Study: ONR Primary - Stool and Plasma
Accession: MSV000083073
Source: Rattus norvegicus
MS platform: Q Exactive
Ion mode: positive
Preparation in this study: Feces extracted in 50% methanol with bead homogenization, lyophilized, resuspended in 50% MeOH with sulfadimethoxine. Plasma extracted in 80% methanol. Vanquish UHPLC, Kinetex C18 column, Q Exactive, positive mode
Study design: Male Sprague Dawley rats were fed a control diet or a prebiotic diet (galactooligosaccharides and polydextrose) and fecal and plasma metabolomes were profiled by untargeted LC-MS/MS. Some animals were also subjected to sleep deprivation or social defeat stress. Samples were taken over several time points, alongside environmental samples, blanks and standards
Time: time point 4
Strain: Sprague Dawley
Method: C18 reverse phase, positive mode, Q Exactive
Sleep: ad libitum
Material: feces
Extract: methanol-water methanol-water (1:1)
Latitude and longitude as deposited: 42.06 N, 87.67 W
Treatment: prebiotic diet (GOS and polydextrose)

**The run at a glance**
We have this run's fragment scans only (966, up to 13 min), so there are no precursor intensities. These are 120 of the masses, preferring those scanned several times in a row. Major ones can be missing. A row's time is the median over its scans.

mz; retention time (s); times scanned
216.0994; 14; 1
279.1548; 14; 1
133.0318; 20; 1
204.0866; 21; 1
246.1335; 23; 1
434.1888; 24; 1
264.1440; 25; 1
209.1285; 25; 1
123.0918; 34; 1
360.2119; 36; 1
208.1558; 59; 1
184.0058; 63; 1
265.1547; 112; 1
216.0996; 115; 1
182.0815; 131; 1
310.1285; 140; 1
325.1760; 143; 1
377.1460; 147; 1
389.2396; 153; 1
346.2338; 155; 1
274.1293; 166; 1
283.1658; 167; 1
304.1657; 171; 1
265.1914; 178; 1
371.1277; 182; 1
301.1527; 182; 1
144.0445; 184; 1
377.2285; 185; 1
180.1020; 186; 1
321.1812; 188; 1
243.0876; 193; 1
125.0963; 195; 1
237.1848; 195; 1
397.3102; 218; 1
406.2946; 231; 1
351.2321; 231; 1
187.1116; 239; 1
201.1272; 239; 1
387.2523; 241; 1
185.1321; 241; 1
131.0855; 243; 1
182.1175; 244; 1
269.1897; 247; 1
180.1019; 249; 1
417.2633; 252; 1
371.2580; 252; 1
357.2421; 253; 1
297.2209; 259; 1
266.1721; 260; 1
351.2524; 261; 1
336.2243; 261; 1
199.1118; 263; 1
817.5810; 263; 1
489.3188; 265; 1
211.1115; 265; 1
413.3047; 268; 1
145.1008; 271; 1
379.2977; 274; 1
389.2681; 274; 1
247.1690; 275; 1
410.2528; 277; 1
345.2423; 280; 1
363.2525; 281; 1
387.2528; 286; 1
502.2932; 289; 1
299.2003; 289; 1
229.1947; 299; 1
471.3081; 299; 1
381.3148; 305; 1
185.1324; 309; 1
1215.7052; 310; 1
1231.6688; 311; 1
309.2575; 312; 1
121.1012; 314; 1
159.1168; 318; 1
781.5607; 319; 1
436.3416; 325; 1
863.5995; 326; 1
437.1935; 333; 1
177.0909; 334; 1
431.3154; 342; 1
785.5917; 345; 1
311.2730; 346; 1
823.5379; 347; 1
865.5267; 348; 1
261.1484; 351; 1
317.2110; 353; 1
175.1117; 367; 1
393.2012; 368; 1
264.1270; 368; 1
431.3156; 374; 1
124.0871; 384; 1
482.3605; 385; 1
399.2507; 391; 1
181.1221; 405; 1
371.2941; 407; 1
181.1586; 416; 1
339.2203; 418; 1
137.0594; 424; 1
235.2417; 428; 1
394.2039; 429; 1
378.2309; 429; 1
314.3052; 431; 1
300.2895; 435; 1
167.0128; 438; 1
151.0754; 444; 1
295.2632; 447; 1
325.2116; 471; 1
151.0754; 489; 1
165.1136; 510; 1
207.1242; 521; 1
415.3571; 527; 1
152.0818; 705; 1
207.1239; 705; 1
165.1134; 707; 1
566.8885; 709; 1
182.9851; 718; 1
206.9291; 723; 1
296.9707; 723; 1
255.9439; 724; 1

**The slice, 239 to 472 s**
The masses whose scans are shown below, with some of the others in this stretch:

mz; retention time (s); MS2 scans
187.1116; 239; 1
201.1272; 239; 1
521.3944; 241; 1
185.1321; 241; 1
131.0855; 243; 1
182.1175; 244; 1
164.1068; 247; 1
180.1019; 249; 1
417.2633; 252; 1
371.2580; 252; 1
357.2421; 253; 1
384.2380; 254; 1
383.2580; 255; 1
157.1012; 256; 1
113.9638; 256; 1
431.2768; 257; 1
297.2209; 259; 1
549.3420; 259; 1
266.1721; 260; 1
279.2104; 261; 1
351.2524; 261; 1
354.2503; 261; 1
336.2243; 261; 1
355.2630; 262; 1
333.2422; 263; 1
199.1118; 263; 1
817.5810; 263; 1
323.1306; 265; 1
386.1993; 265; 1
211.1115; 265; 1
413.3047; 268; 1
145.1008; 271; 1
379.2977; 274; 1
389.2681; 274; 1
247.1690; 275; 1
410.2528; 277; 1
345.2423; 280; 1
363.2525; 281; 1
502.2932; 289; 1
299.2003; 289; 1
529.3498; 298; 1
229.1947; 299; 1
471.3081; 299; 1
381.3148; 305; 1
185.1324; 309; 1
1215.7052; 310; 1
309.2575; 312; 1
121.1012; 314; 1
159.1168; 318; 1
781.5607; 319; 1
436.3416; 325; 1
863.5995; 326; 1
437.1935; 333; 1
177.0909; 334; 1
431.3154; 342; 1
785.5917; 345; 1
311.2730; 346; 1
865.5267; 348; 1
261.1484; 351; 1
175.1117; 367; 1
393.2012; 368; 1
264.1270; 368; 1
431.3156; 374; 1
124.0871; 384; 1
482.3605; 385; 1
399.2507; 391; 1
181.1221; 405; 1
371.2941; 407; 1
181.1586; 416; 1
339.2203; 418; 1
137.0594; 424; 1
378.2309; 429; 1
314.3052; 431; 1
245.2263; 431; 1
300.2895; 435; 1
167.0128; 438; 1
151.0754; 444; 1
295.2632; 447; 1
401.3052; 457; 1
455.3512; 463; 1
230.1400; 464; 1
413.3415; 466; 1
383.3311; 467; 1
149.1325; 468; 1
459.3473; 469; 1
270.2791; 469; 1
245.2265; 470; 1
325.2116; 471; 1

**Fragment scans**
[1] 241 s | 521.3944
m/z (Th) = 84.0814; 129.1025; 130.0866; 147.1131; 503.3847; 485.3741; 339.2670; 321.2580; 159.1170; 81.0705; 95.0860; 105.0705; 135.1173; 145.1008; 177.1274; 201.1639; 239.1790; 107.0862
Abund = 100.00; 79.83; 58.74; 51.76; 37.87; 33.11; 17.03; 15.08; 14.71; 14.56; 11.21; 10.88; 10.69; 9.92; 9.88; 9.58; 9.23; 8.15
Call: [M+H]+ of Lys-CDCA (C30H52N2O5); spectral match. CC(CCC(=O)NC(CCCCN)C(=O)O)C1CCC2C3C(O)CC4CC(O)CCC4(C)C3CCC12C Ambiguous: Lys-HDCA (CC(CCC(=O)NC(CCCCN)C(=O)O)C1CCC2C3CC(O)C4CC(O)CCC4(C)C3CCC12C) fits too.
Assigned peaks: 81.0705 = C6H9+; 84.0814 = C5H10N+; 95.0860 = C7H11+; 105.0705 = C8H9+; 107.0862 = C8H11+; 129.1025 = C6H13N2O+; 130.0866 = C6H12NO2+; 135.1173 = C10H15+; 145.1008 = C11H13+; 147.1131 = C6H15N2O2+; 159.1170 = C12H15+; 177.1274 = C12H17O+; 201.1639 = C15H21+; 485.3741 = C30H49N2O3+ (2 H2O lost); 503.3847 = C30H51N2O4+ (H2O lost)

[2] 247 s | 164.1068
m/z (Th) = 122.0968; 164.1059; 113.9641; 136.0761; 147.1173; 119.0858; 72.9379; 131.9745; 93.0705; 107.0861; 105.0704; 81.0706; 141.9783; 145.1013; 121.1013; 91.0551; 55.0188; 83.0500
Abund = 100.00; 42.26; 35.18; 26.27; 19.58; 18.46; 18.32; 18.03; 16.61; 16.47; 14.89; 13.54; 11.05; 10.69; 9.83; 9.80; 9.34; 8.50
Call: Composition C10H14NO+; not identified further.
Assigned peaks: 55.0188 = C3H3O+; 81.0706 = C6H9+ (C4H5NO lost); 83.0500 = C5H7O+ (C5H7N lost); 91.0551 = C7H7+ (C3H7NO lost); 93.0705 = C7H9+ (C3H5NO lost); 105.0704 = C8H9+ (C2H5NO lost); 107.0861 = C8H11+ (C2H3NO lost); 119.0858 = C9H11+ (CH3NO lost); 121.1013 = C9H13+ (HNCO lost); 122.0968 = C8H12N+ (C2H2O lost); 136.0761 = C8H10NO+ (C2H4 lost); 164.1059 = C10H14NO+ precursor

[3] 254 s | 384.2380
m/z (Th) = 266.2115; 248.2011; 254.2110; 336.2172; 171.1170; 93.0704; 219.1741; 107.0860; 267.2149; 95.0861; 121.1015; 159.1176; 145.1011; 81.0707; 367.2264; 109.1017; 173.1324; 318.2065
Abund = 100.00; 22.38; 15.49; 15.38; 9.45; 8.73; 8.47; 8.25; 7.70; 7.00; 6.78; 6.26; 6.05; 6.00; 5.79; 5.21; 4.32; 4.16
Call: Best ion formula, uncertain: C20H34NO6+.
Assigned peaks: 81.0707 = C6H9+; 93.0704 = C7H9+; 95.0861 = C7H11+; 107.0860 = C8H11+; 109.1017 = C8H13+; 121.1015 = C9H13+; 145.1011 = C11H13+; 159.1176 = C12H15+; 171.1170 = C13H15+; 173.1324 = C13H17+; 219.1741 = C15H23O+; 248.2011 = C16H26NO+; 266.2115 = C16H28NO2+; 318.2065 = C19H28NO3+; 336.2172 = C19H30NO4+ (CH4O2 lost)

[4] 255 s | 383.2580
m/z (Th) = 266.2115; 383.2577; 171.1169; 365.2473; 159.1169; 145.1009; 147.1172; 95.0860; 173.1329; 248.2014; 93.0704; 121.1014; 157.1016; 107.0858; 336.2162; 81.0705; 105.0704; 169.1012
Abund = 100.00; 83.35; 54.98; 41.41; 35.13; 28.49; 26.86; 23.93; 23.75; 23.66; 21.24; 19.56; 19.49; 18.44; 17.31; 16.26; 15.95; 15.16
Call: Composition C25H35O3+; not identified further.
Assigned peaks: 81.0705 = C6H9+; 93.0704 = C7H9+; 95.0860 = C7H11+; 105.0704 = C8H9+; 107.0858 = C8H11+; 121.1014 = C9H13+; 145.1009 = C11H13+; 147.1172 = C11H15+; 157.1016 = C12H13+; 159.1169 = C12H15+; 169.1012 = C13H13+; 171.1169 = C13H15+; 173.1329 = C13H17+; 365.2473 = C25H33O2+ (H2O lost); 383.2577 = C25H35O3+ precursor

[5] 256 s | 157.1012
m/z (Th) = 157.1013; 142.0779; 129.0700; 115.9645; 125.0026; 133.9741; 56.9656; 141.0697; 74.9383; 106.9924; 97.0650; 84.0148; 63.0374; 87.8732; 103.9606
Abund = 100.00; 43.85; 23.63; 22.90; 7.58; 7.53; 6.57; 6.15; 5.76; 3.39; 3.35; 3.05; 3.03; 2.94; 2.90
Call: Composition C12H13+; not identified further. This scan alone may not settle the call.
Assigned peaks: 129.0700 = C10H9+ (C2H4 lost); 141.0697 = C11H9+ (CH4 lost); 142.0779 = C11H10+•; 157.1013 = C12H13+ precursor

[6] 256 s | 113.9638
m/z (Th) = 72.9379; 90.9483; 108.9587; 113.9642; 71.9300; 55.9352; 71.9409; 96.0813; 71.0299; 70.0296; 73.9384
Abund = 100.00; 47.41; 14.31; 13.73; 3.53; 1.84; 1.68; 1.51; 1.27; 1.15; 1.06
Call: Probably not a sample metabolite as such: iron adduct ion, FeC2H4NO+.

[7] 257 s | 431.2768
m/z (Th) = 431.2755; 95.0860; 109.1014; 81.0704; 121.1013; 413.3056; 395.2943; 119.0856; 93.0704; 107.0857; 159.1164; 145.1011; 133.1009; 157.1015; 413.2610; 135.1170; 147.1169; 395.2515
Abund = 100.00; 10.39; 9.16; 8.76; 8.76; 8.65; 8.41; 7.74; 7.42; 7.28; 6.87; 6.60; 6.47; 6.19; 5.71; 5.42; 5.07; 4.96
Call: Best ion formula, uncertain: C24H40NaO5+.
Structure candidates for C24H40O5 [M+Na]+, most likely first: cholic acid, CC(CCC(=O)O)C1CCC2C3C(O)CC4CC(O)CCC4(C)C3CC(O)C12C, p=0.11; 3alpha,11beta,12beta-Trihydroxy-5beta-cholan-24-oic Acid, CC(CCC(=O)O)C1CCC2C3CCC4CC(O)CCC4(C)C3C(O)C(O)C12C, p=0.06; 1,3,12-Trihydroxycholan-24-oic acid, CC(CCC(=O)O)C1CCC2C3CCC4CC(O)CC(O)C4(C)C3CC(O)C12C, p=0.04; CC(CCC(=O)O)C1(O)CCC2C3C(O)CC4CC(O)CCC4(C)C3CCC21C, p=0.03; something else, p=0.76
Assigned peaks: 81.0704 = C6H9+; 93.0704 = C7H9+; 95.0860 = C7H11+; 107.0857 = C8H11+; 109.1014 = C8H13+; 119.0856 = C9H11+; 121.1013 = C9H13+; 133.1009 = C10H13+; 135.1170 = C10H15+; 145.1011 = C11H13+; 147.1169 = C11H15+; 157.1015 = C12H13+; 159.1164 = C12H15+; 431.2755 = C24H40NaO5+ precursor

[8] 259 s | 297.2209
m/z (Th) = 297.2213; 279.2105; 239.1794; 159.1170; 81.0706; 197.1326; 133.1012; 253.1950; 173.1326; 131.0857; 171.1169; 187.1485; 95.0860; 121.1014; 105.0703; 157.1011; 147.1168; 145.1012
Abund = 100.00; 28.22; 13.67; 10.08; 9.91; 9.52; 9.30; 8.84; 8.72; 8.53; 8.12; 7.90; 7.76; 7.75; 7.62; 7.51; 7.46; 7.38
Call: Composition C21H29O+; not identified further. Likely class: Steroids and steroid derivatives.
Structure candidates for C21H30O2 [M+H-H2O]+, most likely first: 16-Dehydropregnenolone, CC(=O)C1=CCC2C3CC=C4CC(O)CCC4(C)C3CCC12C, p=0.15; 3alpha-Ethynyl-3-hydroxy-5alpha-androstan-17-one, C#CC1(O)CCC2(C)C(CCC3C4CCC(=O)C4(C)CCC32)C1, p=0.06; 17-alpha-Pregn-5-en-20-yne-3-beta,17-beta-diol, C#CC1(O)CCC2C3CC=C4CC(O)CCC4(C)C3CCC21C, p=0.05; C#CCC12CCC3C(CCC4CC(O)CCC43C)C1CCC2=O, p=0.05; CC12CCC3C(CC=C4CC(O)CCC43C)C1CCC2=CC=O, p=0.04; something else, p=0.65
Assigned peaks: 81.0706 = C6H9+; 95.0860 = C7H11+; 105.0703 = C8H9+; 121.1014 = C9H13+; 131.0857 = C10H11+; 133.1012 = C10H13+; 145.1012 = C11H13+; 147.1168 = C11H15+; 157.1011 = C12H13+; 159.1170 = C12H15+; 171.1169 = C13H15+; 173.1326 = C13H17+; 187.1485 = C14H19+; 197.1326 = C15H17+; 239.1794 = C18H23+ (C3H6O lost); 253.1950 = C19H25+ (C2H4O lost); 297.2213 = C21H29O+ precursor

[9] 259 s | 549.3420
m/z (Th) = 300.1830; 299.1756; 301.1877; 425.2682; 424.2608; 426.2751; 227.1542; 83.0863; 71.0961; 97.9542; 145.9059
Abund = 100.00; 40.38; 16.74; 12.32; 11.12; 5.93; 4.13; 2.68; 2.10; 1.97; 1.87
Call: Best ion formula, uncertain: C32H45N4O4+. This scan alone may not settle the call.

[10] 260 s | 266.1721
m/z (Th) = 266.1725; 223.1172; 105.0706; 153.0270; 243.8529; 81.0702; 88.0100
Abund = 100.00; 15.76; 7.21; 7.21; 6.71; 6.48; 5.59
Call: Composition C13H25NNaO3+; not identified further. Another ion of the same compound would help confirm this.

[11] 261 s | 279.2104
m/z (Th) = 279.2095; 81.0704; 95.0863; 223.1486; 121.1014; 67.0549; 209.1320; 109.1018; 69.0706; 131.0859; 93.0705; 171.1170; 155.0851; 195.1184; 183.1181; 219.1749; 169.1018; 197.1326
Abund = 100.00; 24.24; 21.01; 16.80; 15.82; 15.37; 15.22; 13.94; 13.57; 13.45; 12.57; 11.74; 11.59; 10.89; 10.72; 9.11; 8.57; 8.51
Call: Neutral losses: C4H8 to 223.1486. Low-mass fragments fit 171.1170 C13H15+, 169.1018 C13H13+, 131.0859 C10H11+, 121.1014 C9H13+, 109.1018 C8H13+, 93.0705 C7H9+, 81.0704 C6H9+, 69.0706 C5H9+, 67.0549 C5H7+.

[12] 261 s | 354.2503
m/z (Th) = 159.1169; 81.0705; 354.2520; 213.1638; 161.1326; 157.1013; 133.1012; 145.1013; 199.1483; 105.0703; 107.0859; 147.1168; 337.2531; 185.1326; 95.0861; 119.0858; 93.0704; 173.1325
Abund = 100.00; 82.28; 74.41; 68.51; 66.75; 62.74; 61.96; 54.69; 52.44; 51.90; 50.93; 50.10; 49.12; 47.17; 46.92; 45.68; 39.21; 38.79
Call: Low-mass fragments fit 173.1325 C13H17+, 161.1326 C12H17+, 159.1169 C12H15+, 157.1013 C12H13+, 147.1168 C11H15+, 145.1013 C11H13+, 133.1012 C10H13+, 119.0858 C9H11+, 107.0859 C8H11+, 105.0703 C8H9+, 95.0861 C7H11+, 93.0704 C7H9+, 81.0705 C6H9+.

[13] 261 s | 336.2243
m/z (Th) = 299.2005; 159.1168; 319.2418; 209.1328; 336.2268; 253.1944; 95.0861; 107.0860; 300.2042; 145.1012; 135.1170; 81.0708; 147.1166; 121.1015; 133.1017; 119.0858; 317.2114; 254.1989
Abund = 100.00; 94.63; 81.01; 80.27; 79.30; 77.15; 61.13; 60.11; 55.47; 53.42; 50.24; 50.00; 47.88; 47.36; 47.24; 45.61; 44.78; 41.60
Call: Likely formula C20H30O4 ([M+H]+, ion C20H31O4+). The selected precursor is its M+1 isotope peak.

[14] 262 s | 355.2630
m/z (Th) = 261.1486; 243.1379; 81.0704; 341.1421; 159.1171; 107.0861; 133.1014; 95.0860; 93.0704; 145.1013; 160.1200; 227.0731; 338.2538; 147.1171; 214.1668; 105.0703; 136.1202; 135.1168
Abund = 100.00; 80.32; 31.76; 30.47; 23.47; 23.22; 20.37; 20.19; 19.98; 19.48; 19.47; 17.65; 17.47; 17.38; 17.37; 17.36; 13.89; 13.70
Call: Likely formula C24H38O4 ([M+H-2H2O]+, ion C24H35O2+). Likely class: Steroids and steroid derivatives. This scan alone may not settle the call.
Structure candidates for C24H38O4 [M+H-2H2O]+, most likely first: Apocholic acid, CC(CCC(=O)O)C1CCC2=C3CCC4CC(O)CCC4(C)C3CC(O)C21C, p=0.25; 3a,7k-chenodeoxy-cholic-acid, CC(CCC(=O)O)C1CCC2C3C(=O)CC4CC(O)CCC4(C)C3CCC12C, p=0.09; 7alpha,12alpha-Dihydroxy-5beta-chol-3-en-24-oic Acid, CC(CCC(=O)O)C1CCC2C3C(O)CC4C=CCCC4(C)C3CC(O)C12C, p=0.06; something else, p=0.60
Assigned peaks: 81.0704 = C6H9+; 93.0704 = C7H9+; 95.0860 = C7H11+; 105.0703 = C8H9+; 107.0861 = C8H11+; 133.1014 = C10H13+; 135.1168 = C10H15+; 145.1013 = C11H13+; 147.1171 = C11H15+; 159.1171 = C12H15+; 243.1379 = C16H19O2+

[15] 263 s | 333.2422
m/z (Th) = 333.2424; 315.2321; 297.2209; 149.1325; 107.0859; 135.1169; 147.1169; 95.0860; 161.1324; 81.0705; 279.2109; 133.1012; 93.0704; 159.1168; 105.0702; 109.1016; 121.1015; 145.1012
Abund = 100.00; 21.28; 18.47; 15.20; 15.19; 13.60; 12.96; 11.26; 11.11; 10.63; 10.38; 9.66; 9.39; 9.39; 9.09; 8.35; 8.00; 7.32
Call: [M+H]+ of C21H32O3; a weak lead is Alfaxalone, CC(=O)C1CCC2C3CCC4CC(O)CCC4(C)C3C(=O)CC12C or something close to it. Likely class: Steroids and steroid derivatives.
Structure candidates for C21H32O3 [M+H]+, most likely first: Alfaxalone, CC(=O)C1CCC2C3CCC4CC(O)CCC4(C)C3C(=O)CC12C, p=0.29; CC(=O)C1CCC2C3CCC4CC(O)CCC4(C)C3C3OC3C12C, p=0.07; CC(=O)C1CCC2C3CCC4CC(O)CCC4(C)C34OC4CC12C, p=0.05; CC1OC2C(=O)C3C(CCC4CC(O)CCC43C)C3CCC1C23C, p=0.05; CC(=O)C1CCC2C3CCC4CCC(O)CC4(C)C3C(=O)CC12C, p=0.05; something else, p=0.49
Assigned peaks: 81.0705 = C6H9+; 93.0704 = C7H9+; 95.0860 = C7H11+; 105.0702 = C8H9+; 107.0859 = C8H11+; 109.1016 = C8H13+; 121.1015 = C9H13+; 133.1012 = C10H13+; 135.1169 = C10H15+; 145.1012 = C11H13+; 147.1169 = C11H15+; 149.1325 = C11H17+; 159.1168 = C12H15+; 161.1324 = C12H17+; 279.2109 = C21H27+ (3 H2O lost); 315.2321 = C21H31O2+ (H2O lost); 333.2424 = C21H33O3+ precursor

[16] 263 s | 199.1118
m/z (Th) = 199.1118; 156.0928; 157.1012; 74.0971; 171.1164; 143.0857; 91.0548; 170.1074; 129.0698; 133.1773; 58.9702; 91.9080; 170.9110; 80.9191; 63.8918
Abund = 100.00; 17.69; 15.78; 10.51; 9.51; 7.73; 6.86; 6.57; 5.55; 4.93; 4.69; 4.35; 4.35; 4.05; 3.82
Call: Best ion formula, uncertain: C14H15O+. This scan alone may not settle the call.
Assigned peaks: 91.0548 = C7H7+; 129.0698 = C10H9+ (C4H6O lost); 143.0857 = C11H11+ (C3H4O lost); 156.0928 = C12H12+•; 157.1012 = C12H13+ (C2H2O lost); 171.1164 = C13H15+ (CO lost); 199.1118 = C14H15O+ precursor

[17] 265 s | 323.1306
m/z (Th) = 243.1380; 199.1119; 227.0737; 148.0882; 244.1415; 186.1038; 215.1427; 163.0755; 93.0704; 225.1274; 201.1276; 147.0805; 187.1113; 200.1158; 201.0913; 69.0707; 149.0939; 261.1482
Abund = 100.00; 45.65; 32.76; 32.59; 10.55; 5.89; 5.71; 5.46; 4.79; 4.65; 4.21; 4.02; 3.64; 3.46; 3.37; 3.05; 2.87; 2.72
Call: Formula candidates: C17H23O4S+ 0.19.

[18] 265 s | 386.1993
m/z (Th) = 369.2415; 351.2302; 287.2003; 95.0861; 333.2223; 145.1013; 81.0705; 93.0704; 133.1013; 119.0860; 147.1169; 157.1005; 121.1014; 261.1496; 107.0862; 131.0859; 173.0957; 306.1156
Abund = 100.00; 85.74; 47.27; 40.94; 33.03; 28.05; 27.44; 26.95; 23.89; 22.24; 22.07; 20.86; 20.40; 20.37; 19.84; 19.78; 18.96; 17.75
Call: Low-mass fragments fit 147.1169 C11H15+, 145.1013 C11H13+, 133.1013 C10H13+, 131.0859 C10H11+, 121.1014 C9H13+, 119.0860 C9H11+, 107.0862 C8H11+, 95.0861 C7H11+, 93.0704 C7H9+, 81.0705 C6H9+.

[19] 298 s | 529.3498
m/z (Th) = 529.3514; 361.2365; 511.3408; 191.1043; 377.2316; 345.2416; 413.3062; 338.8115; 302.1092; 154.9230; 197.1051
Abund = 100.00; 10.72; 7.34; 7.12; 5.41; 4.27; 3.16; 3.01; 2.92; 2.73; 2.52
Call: Likely formula C30H50O6 ([M+Na]+, ion C30H50NaO6+). Likely class: Prenol lipids.
Assigned peaks: 191.1043 = C10H16NaO2+; 345.2416 = C20H34NaO3+; 361.2365 = C20H34NaO4+; 377.2316 = C20H34NaO5+; 413.3062 = C27H41O3+; 511.3408 = C30H48NaO5+ (H2O lost); 529.3514 = C30H50NaO6+ precursor

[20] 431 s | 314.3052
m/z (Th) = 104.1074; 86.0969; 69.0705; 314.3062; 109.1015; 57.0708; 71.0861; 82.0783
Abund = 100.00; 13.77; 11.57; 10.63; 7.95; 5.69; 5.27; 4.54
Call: Likely formula C19H39NO2 ([M+H]+, ion C19H40NO2+).
Structure candidates for C19H39NO2 [M+H]+, most likely first: N-[(2R)-1-hydroxy-3-methylbutan-2-yl]tetradecanamide, CCCCCCCCCCCCCC(=O)NC(CO)C(C)C, p=0.16; something else, p=0.84
Assigned peaks: 57.0708 = C4H9+; 69.0705 = C5H9+; 71.0861 = C5H11+; 86.0969 = C5H12N+; 104.1074 = C5H14NO+; 109.1015 = C8H13+; 314.3062 = C19H40NO2+ precursor

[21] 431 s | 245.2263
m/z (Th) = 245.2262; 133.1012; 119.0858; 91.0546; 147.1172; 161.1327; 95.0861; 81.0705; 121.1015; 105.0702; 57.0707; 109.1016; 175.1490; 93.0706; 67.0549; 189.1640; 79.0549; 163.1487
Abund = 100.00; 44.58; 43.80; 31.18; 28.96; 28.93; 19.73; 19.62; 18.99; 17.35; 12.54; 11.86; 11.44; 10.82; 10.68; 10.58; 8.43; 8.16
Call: Composition C18H29+; not identified further.
Assigned peaks: 57.0707 = C4H9+; 67.0549 = C5H7+; 79.0549 = C6H7+; 81.0705 = C6H9+; 91.0546 = C7H7+; 93.0706 = C7H9+; 95.0861 = C7H11+; 105.0702 = C8H9+; 109.1016 = C8H13+; 119.0858 = C9H11+; 121.1015 = C9H13+; 133.1012 = C10H13+; 147.1172 = C11H15+ (C7H14 lost); 161.1327 = C12H17+ (C6H12 lost); 163.1487 = C12H19+ (C6H10 lost); 175.1490 = C13H19+ (C5H10 lost); 189.1640 = C14H21+ (C4H8 lost); 245.2262 = C18H29+ precursor

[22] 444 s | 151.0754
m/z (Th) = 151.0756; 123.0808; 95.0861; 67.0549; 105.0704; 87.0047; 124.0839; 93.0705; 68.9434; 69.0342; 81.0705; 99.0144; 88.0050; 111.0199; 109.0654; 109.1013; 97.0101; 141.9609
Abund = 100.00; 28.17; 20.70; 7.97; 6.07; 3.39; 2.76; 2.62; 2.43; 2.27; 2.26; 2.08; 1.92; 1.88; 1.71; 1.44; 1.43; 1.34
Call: Composition C9H11O2+; not identified further.
Structure candidates for C9H10O2 [M+H]+, most likely first: 2-Ethyl-4-(2-furanyl)-2-propenal, CCC(C=O)=Cc1ccco1, p=0.12; 2-methyl-3-(3-methylfuran-2-yl)prop-2-enal, CC(C=O)=Cc1occc1C, p=0.06; something else, p=0.82
Assigned peaks: 67.0549 = C5H7+ (C4H4O2 lost); 69.0342 = C4H5O+ (C5H6O lost); 81.0705 = C6H9+ (C3H2O2 lost); 93.0705 = C7H9+ (C2H2O2 lost); 95.0861 = C7H11+ (C2O2 lost); 105.0704 = C8H9+ (CH2O2 lost); 109.0654 = C7H9O+ (C2H2O lost); 123.0808 = C8H11O+ (CO lost); 151.0756 = C9H11O2+ precursor

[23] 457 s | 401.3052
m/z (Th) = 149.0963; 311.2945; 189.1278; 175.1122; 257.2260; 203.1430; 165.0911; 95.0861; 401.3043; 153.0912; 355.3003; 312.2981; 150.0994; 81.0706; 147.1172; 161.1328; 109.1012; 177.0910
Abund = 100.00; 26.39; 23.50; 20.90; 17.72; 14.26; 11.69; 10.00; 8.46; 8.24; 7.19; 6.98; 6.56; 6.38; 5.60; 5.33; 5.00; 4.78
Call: Best ion formula, uncertain: C26H41O3+.
Assigned peaks: 81.0706 = C6H9+; 95.0861 = C7H11+; 109.1012 = C8H13+; 147.1172 = C11H15+; 149.0963 = C10H13O+; 153.0912 = C9H13O2+; 161.1328 = C12H17+; 165.0911 = C10H13O2+; 175.1122 = C12H15O+; 177.0910 = C11H13O2+; 189.1278 = C13H17O+; 203.1430 = C14H19O+; 355.3003 = C25H39O+ (CH2O2 lost); 401.3043 = C26H41O3+ precursor

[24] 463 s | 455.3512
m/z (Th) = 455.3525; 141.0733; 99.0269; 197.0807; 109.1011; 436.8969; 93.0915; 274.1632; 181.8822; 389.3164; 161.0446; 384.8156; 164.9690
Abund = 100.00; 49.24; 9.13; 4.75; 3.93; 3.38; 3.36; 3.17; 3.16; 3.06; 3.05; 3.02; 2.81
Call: Best ion formula, uncertain: C30H47O3+. This scan alone may not settle the call.

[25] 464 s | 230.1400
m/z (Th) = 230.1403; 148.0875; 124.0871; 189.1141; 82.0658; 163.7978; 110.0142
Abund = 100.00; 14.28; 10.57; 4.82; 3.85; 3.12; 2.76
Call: Composition C12H16N5+; not identified further. Likely class: Diazines.
Assigned peaks: 82.0658 = C5H8N+; 124.0871 = C6H10N3+; 148.0875 = C8H10N3+ (C4H6N2 lost); 189.1141 = C10H13N4+ (C2H3N lost); 230.1403 = C12H16N5+ precursor

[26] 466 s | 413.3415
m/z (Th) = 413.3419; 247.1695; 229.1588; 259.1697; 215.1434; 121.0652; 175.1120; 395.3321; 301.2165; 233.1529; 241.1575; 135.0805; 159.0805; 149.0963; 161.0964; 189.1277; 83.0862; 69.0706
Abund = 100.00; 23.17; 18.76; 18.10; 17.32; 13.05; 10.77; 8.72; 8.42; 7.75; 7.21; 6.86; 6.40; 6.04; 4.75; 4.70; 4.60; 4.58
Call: Composition C28H45O2+; not identified further.
Assigned peaks: 69.0706 = C5H9+; 83.0862 = C6H11+; 121.0652 = C8H9O+; 135.0805 = C9H11O+; 149.0963 = C10H13O+; 159.0805 = C11H11O+; 161.0964 = C11H13O+; 175.1120 = C12H15O+; 189.1277 = C13H17O+; 215.1434 = C15H19O+; 229.1588 = C16H21O+; 247.1695 = C16H23O2+; 259.1697 = C17H23O2+; 301.2165 = C20H29O2+; 395.3321 = C28H43O+ (H2O lost); 413.3419 = C28H45O2+ precursor

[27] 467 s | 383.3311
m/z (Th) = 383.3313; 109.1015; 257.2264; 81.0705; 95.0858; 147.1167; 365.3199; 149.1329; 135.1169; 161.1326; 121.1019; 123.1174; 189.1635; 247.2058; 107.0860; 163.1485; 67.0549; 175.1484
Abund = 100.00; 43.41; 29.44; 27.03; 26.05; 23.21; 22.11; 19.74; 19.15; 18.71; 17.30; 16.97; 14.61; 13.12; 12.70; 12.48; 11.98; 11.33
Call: Composition C27H43O+; not identified further. Likely class: Steroids and steroid derivatives.
Assigned peaks: 67.0549 = C5H7+; 81.0705 = C6H9+; 95.0858 = C7H11+; 107.0860 = C8H11+; 109.1015 = C8H13+; 121.1019 = C9H13+; 123.1174 = C9H15+; 135.1169 = C10H15+; 147.1167 = C11H15+; 149.1329 = C11H17+; 161.1326 = C12H17+; 163.1485 = C12H19+; 175.1484 = C13H19+; 189.1635 = C14H21+; 247.2058 = C17H27O+; 257.2264 = C19H29+; 383.3313 = C27H43O+ precursor

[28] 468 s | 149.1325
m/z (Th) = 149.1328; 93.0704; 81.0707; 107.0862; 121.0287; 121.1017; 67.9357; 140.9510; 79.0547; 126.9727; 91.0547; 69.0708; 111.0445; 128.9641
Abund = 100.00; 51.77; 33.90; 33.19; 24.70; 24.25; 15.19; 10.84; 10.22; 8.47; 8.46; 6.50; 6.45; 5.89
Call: Composition C11H17+; not identified further.
Assigned peaks: 69.0708 = C5H9+ (C6H8 lost); 79.0547 = C6H7+ (C5H10 lost); 81.0707 = C6H9+ (C5H8 lost); 91.0547 = C7H7+ (C4H10 lost); 93.0704 = C7H9+ (C4H8 lost); 107.0862 = C8H11+ (C3H6 lost); 121.1017 = C9H13+ (C2H4 lost); 149.1328 = C11H17+ precursor

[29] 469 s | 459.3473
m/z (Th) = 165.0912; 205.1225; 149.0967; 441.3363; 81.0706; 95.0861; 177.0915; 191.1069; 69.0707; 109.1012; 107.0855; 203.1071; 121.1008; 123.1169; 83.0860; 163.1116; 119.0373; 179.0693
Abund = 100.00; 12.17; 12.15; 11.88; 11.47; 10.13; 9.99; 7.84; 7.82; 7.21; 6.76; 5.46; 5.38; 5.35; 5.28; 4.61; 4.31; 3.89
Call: Composition C29H47O4+; not identified further. Likely class: Prenol lipids.
Assigned peaks: 69.0707 = C5H9+; 81.0706 = C6H9+; 83.0860 = C6H11+; 95.0861 = C7H11+; 107.0855 = C8H11+; 109.1012 = C8H13+; 121.1008 = C9H13+; 123.1169 = C9H15+; 149.0967 = C10H13O+; 163.1116 = C11H15O+; 165.0912 = C10H13O2+; 177.0915 = C11H13O2+; 191.1069 = C12H15O2+; 203.1071 = C13H15O2+; 205.1225 = C13H17O2+; 441.3363 = C29H45O3+ (H2O lost)

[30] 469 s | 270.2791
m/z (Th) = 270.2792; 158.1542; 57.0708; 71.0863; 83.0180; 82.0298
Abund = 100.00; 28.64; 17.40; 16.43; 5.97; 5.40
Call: Likely formula C17H35NO ([M+H]+, ion C17H36NO+).
Structure candidates for C17H35NO [M+H]+, most likely first: N,N-bis(2-ethylhexyl)formamide, CCCCC(CC)CN(C=O)CC(CC)CCCC, p=0.28; N,N-dioctylformamide, CCCCCCCCN(C=O)CCCCCCCC, p=0.06; N-octylnonanamide, CCCCCCCCNC(=O)CCCCCCCC, p=0.04; something else, p=0.62
Assigned peaks: 57.0708 = C4H9+; 71.0863 = C5H11+; 158.1542 = C9H20NO+; 270.2792 = C17H36NO+ precursor

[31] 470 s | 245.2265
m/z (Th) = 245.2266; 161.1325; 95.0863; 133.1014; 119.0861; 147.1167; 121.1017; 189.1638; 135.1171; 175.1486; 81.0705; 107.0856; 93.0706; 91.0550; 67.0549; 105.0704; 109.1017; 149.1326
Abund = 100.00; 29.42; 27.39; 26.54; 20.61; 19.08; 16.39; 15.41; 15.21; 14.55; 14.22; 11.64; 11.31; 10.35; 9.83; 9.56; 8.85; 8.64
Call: Composition C18H29+; not identified further.
Assigned peaks: 67.0549 = C5H7+; 81.0705 = C6H9+; 91.0550 = C7H7+; 93.0706 = C7H9+; 95.0863 = C7H11+; 105.0704 = C8H9+; 107.0856 = C8H11+; 109.1017 = C8H13+; 119.0861 = C9H11+; 121.1017 = C9H13+; 133.1014 = C10H13+; 135.1171 = C10H15+; 147.1167 = C11H15+ (C7H14 lost); 149.1326 = C11H17+ (C7H12 lost); 161.1325 = C12H17+ (C6H12 lost); 175.1486 = C13H19+ (C5H10 lost); 189.1638 = C14H21+ (C4H8 lost); 245.2266 = C18H29+ precursor

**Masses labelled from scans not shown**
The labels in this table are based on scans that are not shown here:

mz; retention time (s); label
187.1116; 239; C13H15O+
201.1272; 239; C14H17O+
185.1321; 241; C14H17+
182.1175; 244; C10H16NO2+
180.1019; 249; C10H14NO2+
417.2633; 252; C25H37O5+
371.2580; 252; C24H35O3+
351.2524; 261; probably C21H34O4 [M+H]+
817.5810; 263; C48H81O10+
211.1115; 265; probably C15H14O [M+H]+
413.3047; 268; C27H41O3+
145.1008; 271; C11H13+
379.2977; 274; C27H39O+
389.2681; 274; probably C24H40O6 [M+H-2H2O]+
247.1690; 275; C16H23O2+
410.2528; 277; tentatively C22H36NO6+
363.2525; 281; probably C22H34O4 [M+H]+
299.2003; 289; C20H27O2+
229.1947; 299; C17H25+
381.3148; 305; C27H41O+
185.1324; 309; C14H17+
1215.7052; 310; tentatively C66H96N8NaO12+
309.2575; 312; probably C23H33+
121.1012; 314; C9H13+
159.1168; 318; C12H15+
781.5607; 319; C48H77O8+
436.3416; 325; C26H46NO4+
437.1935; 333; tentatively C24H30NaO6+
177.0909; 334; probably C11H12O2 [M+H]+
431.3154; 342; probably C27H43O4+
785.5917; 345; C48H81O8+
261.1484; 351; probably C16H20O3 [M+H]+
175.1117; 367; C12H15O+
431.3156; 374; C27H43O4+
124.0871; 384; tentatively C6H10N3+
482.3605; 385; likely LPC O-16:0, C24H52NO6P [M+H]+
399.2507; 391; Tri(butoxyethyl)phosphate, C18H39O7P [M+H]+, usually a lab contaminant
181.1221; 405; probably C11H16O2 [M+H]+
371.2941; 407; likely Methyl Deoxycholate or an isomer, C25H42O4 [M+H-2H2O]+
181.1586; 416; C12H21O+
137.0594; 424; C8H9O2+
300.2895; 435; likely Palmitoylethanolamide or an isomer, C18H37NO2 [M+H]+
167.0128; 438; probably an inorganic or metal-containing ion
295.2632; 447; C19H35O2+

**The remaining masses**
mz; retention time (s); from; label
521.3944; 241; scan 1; putatively Lys-CDCA or an isomer, C30H52N2O5 [M+H]+
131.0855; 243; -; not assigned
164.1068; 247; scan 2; C10H14NO+
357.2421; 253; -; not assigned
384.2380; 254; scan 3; tentatively C20H34NO6+
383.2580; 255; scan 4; C25H35O3+
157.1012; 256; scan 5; probably C12H13+
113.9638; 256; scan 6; probably an iron adduct ion
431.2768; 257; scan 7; tentatively C24H40NaO5+
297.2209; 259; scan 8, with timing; probably [M+H-2H2O]+ of the molecule that gives 333.2422 (tentatively Alfaxalone or an isomer)
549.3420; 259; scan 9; tentatively C32H45N4O4+
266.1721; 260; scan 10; probably C13H25NNaO3+
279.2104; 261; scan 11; not assigned
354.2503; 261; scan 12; not assigned
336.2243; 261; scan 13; perhaps an isotope peak of C20H31O4+
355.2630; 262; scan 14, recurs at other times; probably C24H38O4 [M+H-2H2O]+ (perhaps background, or a peak's tail)
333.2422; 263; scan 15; tentatively Alfaxalone or an isomer, C21H32O3 [M+H]+
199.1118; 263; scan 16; tentatively C14H15O+
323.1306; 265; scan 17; not assigned
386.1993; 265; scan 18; not assigned
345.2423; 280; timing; probably [M+H-H2O]+ of the molecule that gives 363.2525 (C22H34O4)
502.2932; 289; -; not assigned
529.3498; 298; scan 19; probably C30H50O6 [M+Na]+
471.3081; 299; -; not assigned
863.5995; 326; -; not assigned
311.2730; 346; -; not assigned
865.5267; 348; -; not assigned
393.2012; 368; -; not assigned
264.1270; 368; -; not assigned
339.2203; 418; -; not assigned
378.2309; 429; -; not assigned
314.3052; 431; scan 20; probably C19H39NO2 [M+H]+
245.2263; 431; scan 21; C18H29+
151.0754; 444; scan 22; C9H11O2+
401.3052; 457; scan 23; tentatively C26H41O3+
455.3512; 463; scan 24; tentatively C30H47O3+
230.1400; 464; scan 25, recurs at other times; C12H16N5+ (perhaps background, or a peak's tail)
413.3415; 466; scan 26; C28H45O2+
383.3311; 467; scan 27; C27H43O+
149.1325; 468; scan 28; C11H17+
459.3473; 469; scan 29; C29H47O4+
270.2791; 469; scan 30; probably C17H35NO [M+H]+
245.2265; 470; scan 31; C18H29+
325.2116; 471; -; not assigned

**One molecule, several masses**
- At 263 s, 2 masses probably come from one molecule, tentatively Alfaxalone or an isomer (C21H32O3): 333.2422 [M+H]+ and 297.2209 [M+H-2H2O]+.
- At 281 s, 2 masses probably come from one molecule, C22H34O4: 363.2525 [M+H]+ and 345.2423 [M+H-H2O]+.